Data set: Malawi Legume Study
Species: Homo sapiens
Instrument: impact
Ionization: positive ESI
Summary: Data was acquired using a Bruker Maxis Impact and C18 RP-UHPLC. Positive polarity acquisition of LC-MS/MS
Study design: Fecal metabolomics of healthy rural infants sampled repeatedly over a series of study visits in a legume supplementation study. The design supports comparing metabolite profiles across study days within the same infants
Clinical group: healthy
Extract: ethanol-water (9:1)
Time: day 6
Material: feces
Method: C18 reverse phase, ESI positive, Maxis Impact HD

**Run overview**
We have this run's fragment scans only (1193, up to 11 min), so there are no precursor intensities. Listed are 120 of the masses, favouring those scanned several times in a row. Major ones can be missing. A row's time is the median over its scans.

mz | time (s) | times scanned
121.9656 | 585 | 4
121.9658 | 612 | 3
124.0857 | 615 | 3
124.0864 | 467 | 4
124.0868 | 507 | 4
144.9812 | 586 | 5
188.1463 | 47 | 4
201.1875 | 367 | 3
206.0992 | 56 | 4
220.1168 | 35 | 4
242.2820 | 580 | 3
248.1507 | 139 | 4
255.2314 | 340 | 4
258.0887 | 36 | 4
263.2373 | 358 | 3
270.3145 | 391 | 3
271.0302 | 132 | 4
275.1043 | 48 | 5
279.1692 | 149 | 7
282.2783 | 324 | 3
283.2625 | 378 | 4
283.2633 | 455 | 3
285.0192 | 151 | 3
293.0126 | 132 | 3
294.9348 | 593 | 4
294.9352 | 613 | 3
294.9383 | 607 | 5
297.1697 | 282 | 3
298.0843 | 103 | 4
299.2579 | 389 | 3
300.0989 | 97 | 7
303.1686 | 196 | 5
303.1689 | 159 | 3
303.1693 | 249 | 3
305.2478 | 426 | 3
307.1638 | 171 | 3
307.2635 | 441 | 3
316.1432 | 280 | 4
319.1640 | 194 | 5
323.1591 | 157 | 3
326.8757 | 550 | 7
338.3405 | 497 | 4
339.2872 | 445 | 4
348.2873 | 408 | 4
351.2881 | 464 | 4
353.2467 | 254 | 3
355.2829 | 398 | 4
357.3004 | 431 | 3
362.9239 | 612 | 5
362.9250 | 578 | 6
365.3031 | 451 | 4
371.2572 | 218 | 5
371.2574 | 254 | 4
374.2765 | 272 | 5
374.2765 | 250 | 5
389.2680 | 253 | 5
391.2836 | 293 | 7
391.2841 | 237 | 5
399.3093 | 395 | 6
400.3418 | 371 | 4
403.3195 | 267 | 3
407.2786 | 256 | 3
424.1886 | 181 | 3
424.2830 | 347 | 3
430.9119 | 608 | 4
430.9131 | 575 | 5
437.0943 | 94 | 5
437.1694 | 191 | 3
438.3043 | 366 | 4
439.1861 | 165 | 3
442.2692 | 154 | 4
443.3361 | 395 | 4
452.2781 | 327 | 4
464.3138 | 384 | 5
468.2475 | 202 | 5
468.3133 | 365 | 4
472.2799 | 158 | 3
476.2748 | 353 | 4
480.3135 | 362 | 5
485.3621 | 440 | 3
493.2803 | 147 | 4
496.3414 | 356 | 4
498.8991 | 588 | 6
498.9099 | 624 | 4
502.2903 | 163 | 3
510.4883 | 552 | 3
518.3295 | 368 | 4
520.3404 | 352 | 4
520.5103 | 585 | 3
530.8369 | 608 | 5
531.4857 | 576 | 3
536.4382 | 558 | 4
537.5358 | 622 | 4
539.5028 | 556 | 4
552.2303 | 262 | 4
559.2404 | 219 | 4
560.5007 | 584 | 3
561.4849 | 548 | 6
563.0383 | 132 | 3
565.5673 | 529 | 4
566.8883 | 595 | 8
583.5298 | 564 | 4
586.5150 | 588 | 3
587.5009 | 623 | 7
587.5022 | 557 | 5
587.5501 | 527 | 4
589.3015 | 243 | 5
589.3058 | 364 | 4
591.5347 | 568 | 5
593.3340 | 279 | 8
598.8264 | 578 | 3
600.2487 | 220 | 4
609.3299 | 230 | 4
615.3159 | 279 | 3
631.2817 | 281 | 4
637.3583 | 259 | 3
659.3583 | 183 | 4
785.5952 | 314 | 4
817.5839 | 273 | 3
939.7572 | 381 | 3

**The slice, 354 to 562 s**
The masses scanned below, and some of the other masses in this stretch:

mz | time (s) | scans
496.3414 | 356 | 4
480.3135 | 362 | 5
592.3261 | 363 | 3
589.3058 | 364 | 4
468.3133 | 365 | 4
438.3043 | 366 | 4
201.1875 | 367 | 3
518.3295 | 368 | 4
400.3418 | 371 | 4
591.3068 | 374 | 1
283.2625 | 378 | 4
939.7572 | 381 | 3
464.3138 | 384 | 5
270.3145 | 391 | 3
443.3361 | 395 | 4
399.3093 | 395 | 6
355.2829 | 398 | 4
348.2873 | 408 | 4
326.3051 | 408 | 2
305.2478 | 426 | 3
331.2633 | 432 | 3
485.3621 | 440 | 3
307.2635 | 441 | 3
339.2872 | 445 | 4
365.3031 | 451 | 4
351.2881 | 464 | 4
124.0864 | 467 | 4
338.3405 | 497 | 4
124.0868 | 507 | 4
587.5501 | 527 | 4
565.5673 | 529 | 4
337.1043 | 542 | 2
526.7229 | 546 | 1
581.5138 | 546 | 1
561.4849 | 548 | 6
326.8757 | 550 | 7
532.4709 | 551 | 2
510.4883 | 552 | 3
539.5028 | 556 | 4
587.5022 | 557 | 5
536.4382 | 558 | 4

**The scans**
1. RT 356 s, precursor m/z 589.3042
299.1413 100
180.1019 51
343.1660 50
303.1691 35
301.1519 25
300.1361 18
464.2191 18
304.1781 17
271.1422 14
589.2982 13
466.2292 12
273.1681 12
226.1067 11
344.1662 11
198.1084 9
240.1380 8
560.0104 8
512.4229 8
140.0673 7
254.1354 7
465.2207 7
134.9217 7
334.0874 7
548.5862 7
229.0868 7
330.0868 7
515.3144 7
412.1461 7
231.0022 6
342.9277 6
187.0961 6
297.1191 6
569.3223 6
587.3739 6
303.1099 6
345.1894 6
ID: Tentative composition C33H41N4O6+. This scan alone may not settle the call. Confidence 0.76.
Possible structures for C33H40N4O6 [M+H]+ (probability):
- C=CC1=C(C)C(CC2=NC(=Cc3[nH]c(CC4NC(=O)C(C)=C4CC)c(C)c3CCC(=O)O)C(CCC(=O)O)=C2C)NC1=O, p=23%
- not listed, p=77%
Peaks:
- m/z 589.2982 C33H41N4O6+ (precursor)
- m/z 466.2292 C26H32N3O5+
- m/z 344.1662 C23H22NO2+
- m/z 330.0868 C19H12N3O3+
- m/z 297.1191 C12H17N4O5+
- m/z 254.1354 C8H20N3O6+
- m/z 240.1380 C16H18NO+
- m/z 229.0868 C14H13O3+
- m/z 226.1067 C11H16NO4+
- m/z 198.1084 C5H16N3O5+
- m/z 180.1019 C10H14NO2+

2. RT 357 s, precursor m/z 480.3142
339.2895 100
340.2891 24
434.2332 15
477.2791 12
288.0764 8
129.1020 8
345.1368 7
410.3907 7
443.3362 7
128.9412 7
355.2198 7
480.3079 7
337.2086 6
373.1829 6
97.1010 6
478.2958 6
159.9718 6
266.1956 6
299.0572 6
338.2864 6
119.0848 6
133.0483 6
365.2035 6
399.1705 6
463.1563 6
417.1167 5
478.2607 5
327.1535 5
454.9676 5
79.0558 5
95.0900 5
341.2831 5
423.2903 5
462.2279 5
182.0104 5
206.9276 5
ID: Tentative composition C27H46NO4S+. The call may need more than this one scan. Confidence 0.61.
Peaks:
- m/z 423.2903 C25H43O3S+ (C2H3NO lost)
- m/z 341.2831 C24H37O+
- m/z 339.2895 C21H39O3+
- m/z 266.1956 C16H28NS+
- m/z 133.0483 C5H9O4+
- m/z 119.0848 C9H11+
- m/z 97.1010 C7H13+
- m/z 79.0558 C6H7+

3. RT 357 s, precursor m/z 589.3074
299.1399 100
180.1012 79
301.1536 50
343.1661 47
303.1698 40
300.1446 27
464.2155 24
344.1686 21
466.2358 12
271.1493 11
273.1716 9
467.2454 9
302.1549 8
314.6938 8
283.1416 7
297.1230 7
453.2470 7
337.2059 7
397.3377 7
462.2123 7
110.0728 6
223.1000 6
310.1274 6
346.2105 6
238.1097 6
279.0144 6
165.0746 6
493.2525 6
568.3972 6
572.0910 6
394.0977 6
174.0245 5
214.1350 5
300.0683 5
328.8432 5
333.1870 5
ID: C33H41N4O6+; most likely C33H40N4O6 as [M+H]+. No structure assigned. This scan alone may not settle the call. Confidence 0.78.
Possible structures for C33H40N4O6 [M+H]+ (probability):
- C=CC1=C(C)C(Cc2[nH]c(Cc3[nH]c(CC4NC(=O)C(C)=C4C=C)c(C)c3CCC(=O)O)c(CCC(=O)O)c2C)NC1=O, p=15%
- not listed, p=85%
Peaks:
- m/z 493.2525 C32H33N2O3+
- m/z 464.2155 C26H30N3O5+
- m/z 453.2470 C25H33N4O4+
- m/z 346.2105 C19H28N3O3+
- m/z 337.2059 C13H29N4O6+
- m/z 333.1870 C23H25O2+
- m/z 310.1274 C15H20NO6+
- m/z 303.1698 C17H23N2O3+
- m/z 301.1536 C17H21N2O3+
- m/z 297.1230 C17H17N2O3+
- m/z 271.1493 C21H19+
- m/z 180.1012 C10H14NO2+
- m/z 165.0746 C6H13O5+

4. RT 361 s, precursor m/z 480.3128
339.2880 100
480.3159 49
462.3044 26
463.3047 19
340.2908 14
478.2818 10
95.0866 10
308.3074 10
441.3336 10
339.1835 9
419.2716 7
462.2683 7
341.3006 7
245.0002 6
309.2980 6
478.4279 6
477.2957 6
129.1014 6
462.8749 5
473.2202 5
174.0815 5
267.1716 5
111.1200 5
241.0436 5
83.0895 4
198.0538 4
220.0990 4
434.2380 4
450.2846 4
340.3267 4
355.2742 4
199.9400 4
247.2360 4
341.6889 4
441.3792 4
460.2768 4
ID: C23H47NO7P+; most likely C23H46NO7P as [M+H]+. No structure assigned. Confidence 0.91. Class: Glycerophospholipids. This scan alone may not settle the call.
Peaks:
- m/z 339.2880 C21H39O3+
- m/z 267.1716 C12H28O4P+
- m/z 95.0866 C7H11+

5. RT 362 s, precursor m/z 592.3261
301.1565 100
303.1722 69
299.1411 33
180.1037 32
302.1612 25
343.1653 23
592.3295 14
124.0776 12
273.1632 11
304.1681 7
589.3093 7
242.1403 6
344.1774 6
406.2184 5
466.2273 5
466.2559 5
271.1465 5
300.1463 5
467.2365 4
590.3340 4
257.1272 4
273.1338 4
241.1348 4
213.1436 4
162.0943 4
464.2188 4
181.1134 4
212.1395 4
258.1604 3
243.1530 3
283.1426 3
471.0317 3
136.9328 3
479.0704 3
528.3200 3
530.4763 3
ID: Tentative composition C28H50NO12+. The call may need more than this one scan. Confidence 0.53.
Peaks:
- m/z 592.3295 C28H50NO12+ (precursor)
- m/z 466.2273 C20H36NO11+
- m/z 303.1722 C22H23O+
- m/z 301.1565 C22H21O+
- m/z 299.1411 C22H19O+
- m/z 273.1632 C21H21+
- m/z 273.1338 C13H21O6+
- m/z 271.1465 C21H19+
- m/z 242.1403 C12H20NO4+

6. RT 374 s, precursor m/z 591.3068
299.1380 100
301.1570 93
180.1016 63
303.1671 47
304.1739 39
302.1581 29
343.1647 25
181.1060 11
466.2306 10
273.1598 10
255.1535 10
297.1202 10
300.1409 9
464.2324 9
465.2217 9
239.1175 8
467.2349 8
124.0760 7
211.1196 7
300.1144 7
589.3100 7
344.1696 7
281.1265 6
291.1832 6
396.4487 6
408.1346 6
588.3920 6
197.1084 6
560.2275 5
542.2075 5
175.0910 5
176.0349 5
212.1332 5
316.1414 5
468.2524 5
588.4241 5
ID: C33H41N4O6+; most likely C33H40N4O6 as [M+H]+. No structure assigned. The selected precursor is its M+2 isotope peak. Confidence 0.74.

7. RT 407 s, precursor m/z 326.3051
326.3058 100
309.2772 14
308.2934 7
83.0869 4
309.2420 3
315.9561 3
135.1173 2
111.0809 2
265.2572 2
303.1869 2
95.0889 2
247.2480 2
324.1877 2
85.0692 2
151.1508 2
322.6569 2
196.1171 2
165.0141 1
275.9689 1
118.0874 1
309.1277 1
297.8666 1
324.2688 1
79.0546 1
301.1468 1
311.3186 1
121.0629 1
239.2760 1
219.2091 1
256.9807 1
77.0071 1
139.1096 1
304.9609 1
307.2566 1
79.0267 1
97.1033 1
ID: Ion formula C20H40NO2+; adduct and structure open. Confidence 1.00.
Peaks:
- m/z 326.3058 C20H40NO2+ (precursor)
- m/z 309.2772 C20H37O2+ (NH3 lost)
- m/z 308.2934 C20H38NO+ (H2O lost)
- m/z 135.1173 C10H15+
- m/z 121.0629 C8H9O+
- m/z 118.0874 C5H12NO2+
- m/z 111.0809 C7H11O+
- m/z 83.0869 C6H11+
- m/z 79.0546 C6H7+

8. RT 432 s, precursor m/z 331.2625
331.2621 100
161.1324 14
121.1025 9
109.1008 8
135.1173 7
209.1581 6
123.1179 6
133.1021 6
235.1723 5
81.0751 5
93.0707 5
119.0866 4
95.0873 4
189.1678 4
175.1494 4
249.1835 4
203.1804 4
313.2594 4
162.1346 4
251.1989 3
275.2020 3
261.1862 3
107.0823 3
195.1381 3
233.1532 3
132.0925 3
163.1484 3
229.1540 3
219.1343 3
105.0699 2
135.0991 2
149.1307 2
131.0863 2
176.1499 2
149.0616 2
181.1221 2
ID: Ion formula C22H35O2+; adduct and structure open. Confidence 0.98.
Peaks:
- m/z 331.2621 C22H35O2+ (precursor)
- m/z 275.2020 C18H27O2+ (C4H8 lost)
- m/z 261.1862 C17H25O2+ (C5H10 lost)
- m/z 251.1989 C16H27O2+ (C6H8 lost)
- m/z 249.1835 C16H25O2+ (C6H10 lost)
- m/z 233.1532 C15H21O2+ (C7H14 lost)
- m/z 203.1804 C15H23+
- m/z 195.1381 C12H19O2+
- m/z 181.1221 C11H17O2+
- m/z 175.1494 C13H19+
- m/z 163.1484 C12H19+
- m/z 161.1324 C12H17+
- m/z 149.1307 C11H17+
- m/z 135.1173 C10H15+
- m/z 133.1021 C10H13+
- m/z 131.0863 C10H11+
- m/z 123.1179 C9H15+
- m/z 121.1025 C9H13+
- m/z 119.0866 C9H11+
- m/z 109.1008 C8H13+
- m/z 105.0699 C8H9+
- m/z 93.0707 C7H9+

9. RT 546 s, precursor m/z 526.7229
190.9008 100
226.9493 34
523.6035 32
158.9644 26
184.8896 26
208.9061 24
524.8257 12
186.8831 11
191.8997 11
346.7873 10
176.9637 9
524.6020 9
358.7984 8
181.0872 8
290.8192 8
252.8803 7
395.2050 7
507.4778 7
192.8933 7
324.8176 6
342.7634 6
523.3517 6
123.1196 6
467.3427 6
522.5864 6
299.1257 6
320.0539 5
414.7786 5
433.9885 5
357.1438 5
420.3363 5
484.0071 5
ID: Likely inorganic or metal-containing ion. This scan alone may not settle the call. Confidence 0.76.

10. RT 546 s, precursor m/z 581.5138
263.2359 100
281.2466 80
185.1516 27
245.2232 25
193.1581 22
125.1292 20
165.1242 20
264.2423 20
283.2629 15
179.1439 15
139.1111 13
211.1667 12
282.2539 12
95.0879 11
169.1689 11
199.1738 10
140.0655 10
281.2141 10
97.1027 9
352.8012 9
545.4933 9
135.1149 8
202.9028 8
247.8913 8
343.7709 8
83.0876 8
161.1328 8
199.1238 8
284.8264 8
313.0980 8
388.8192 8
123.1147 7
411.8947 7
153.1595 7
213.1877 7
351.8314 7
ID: Ion formula C36H69O5+; adduct and structure open. Confidence 0.94.
Peaks:
- m/z 545.4933 C36H65O3+ (2 H2O lost)
- m/z 283.2629 C18H35O2+
- m/z 281.2466 C18H33O2+
- m/z 263.2359 C18H31O+
- m/z 193.1581 C13H21O+
- m/z 185.1516 C11H21O2+
- m/z 179.1439 C12H19O+
- m/z 161.1328 C12H17+
- m/z 139.1111 C9H15O+
- m/z 97.1027 C7H13+

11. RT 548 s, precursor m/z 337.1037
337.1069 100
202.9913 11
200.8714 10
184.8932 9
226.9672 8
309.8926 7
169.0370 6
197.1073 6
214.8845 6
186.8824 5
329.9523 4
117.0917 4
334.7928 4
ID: Tentative composition C20H17O5+. This scan alone may not settle the call.

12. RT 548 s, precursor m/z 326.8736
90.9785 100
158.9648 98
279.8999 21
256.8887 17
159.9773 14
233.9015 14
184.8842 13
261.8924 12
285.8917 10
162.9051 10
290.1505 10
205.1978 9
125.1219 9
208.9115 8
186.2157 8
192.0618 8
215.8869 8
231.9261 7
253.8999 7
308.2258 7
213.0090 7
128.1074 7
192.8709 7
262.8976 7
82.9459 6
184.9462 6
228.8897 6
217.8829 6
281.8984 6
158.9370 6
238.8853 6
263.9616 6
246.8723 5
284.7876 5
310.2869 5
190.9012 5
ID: Probably not a sample metabolite as such: salt cluster ion, C2H4O4Cl2F3Na3K+. This scan alone may not settle the call. Confidence 0.92.

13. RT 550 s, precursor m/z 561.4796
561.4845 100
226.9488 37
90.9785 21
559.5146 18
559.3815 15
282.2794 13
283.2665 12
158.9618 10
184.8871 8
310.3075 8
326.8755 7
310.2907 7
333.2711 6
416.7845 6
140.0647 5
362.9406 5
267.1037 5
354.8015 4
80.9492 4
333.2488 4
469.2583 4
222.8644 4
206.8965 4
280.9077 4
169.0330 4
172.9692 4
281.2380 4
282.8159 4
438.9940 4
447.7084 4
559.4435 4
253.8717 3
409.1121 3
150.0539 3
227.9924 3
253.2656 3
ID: Tentative composition C34H66NaO4+. This ion alone may not settle the call.

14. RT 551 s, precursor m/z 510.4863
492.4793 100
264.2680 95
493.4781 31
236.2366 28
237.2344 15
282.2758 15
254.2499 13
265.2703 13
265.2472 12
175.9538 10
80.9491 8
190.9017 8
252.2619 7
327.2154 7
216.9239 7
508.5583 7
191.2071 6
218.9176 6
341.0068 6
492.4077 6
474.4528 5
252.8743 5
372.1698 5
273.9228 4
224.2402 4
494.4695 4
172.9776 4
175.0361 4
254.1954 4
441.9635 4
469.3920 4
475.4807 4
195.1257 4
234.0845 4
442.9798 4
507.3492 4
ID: [M+H]+ of Cer 18:1;O2/14:0, C32H63NO3 (rule-based lipid annotation).
Peaks:
- m/z 492.4793 C32H62NO2+ (H2O lost)
- m/z 264.2680 C18H34N+
- m/z 254.2499 C16H32NO+
- m/z 236.2366 C16H30N+

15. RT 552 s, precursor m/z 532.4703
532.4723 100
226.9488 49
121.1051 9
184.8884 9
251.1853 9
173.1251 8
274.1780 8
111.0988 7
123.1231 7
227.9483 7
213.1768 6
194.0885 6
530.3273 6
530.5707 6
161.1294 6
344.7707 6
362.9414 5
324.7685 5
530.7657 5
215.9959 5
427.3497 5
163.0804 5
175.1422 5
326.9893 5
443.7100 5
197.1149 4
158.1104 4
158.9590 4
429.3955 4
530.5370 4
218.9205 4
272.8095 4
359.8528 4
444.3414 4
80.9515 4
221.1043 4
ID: Comes out with scan 14, and together they fit one molecule, C32H63NO3, as [M+H]+ there and [M+Na]+ here. The ion is then C32H63NNaO3+.

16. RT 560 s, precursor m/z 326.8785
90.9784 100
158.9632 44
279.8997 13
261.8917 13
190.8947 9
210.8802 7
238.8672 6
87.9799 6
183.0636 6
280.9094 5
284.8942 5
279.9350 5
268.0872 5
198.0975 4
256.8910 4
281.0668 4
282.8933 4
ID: Likely inorganic or metal-containing ion. Confidence 0.80.

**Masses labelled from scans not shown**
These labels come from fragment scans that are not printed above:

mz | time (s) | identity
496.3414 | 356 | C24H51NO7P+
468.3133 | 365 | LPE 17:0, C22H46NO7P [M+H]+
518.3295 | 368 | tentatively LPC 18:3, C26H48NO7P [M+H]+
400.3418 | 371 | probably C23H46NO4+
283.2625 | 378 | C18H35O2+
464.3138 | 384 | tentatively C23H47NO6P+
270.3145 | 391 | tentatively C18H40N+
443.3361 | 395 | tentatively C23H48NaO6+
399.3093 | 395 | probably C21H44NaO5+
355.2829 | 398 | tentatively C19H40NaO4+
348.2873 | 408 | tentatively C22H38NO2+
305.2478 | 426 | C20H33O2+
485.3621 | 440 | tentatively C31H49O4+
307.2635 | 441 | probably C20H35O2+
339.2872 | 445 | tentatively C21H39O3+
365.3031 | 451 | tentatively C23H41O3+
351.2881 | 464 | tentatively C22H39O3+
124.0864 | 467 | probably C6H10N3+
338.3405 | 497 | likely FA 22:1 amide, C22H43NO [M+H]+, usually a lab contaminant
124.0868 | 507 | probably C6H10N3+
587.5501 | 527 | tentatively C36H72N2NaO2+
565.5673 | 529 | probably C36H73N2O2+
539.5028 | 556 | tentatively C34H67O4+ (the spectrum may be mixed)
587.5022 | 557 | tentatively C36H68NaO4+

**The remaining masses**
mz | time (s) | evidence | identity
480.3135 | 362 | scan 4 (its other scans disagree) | probably C23H46NO7P [M+H]+
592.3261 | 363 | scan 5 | tentatively C28H50NO12+
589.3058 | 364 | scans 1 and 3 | probably C33H40N4O6 [M+H]+
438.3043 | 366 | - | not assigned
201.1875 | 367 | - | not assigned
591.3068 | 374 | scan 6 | perhaps an isotope peak of C33H41N4O6+
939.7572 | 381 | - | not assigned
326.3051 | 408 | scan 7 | C20H40NO2+
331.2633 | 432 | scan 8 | C22H35O2+
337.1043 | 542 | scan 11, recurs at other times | tentatively C20H17O5+ (perhaps background, or a peak's tail)
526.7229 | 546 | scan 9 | probably an inorganic or metal-containing ion
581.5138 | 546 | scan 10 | C36H69O5+
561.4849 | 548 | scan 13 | tentatively C34H66NaO4+
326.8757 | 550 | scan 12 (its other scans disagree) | probably a salt cluster ion
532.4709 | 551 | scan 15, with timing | probably [M+Na]+ of the molecule that gives 510.4883 (Cer 18:1;O2/14:0)
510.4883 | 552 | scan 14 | Cer 18:1;O2/14:0, C32H63NO3 [M+H]+
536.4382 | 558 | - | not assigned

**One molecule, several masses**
- At 552 s, 2 masses probably come from one molecule, Cer 18:1;O2/14:0 (C32H63NO3): 510.4883 [M+H]+ and 532.4709 [M+Na]+.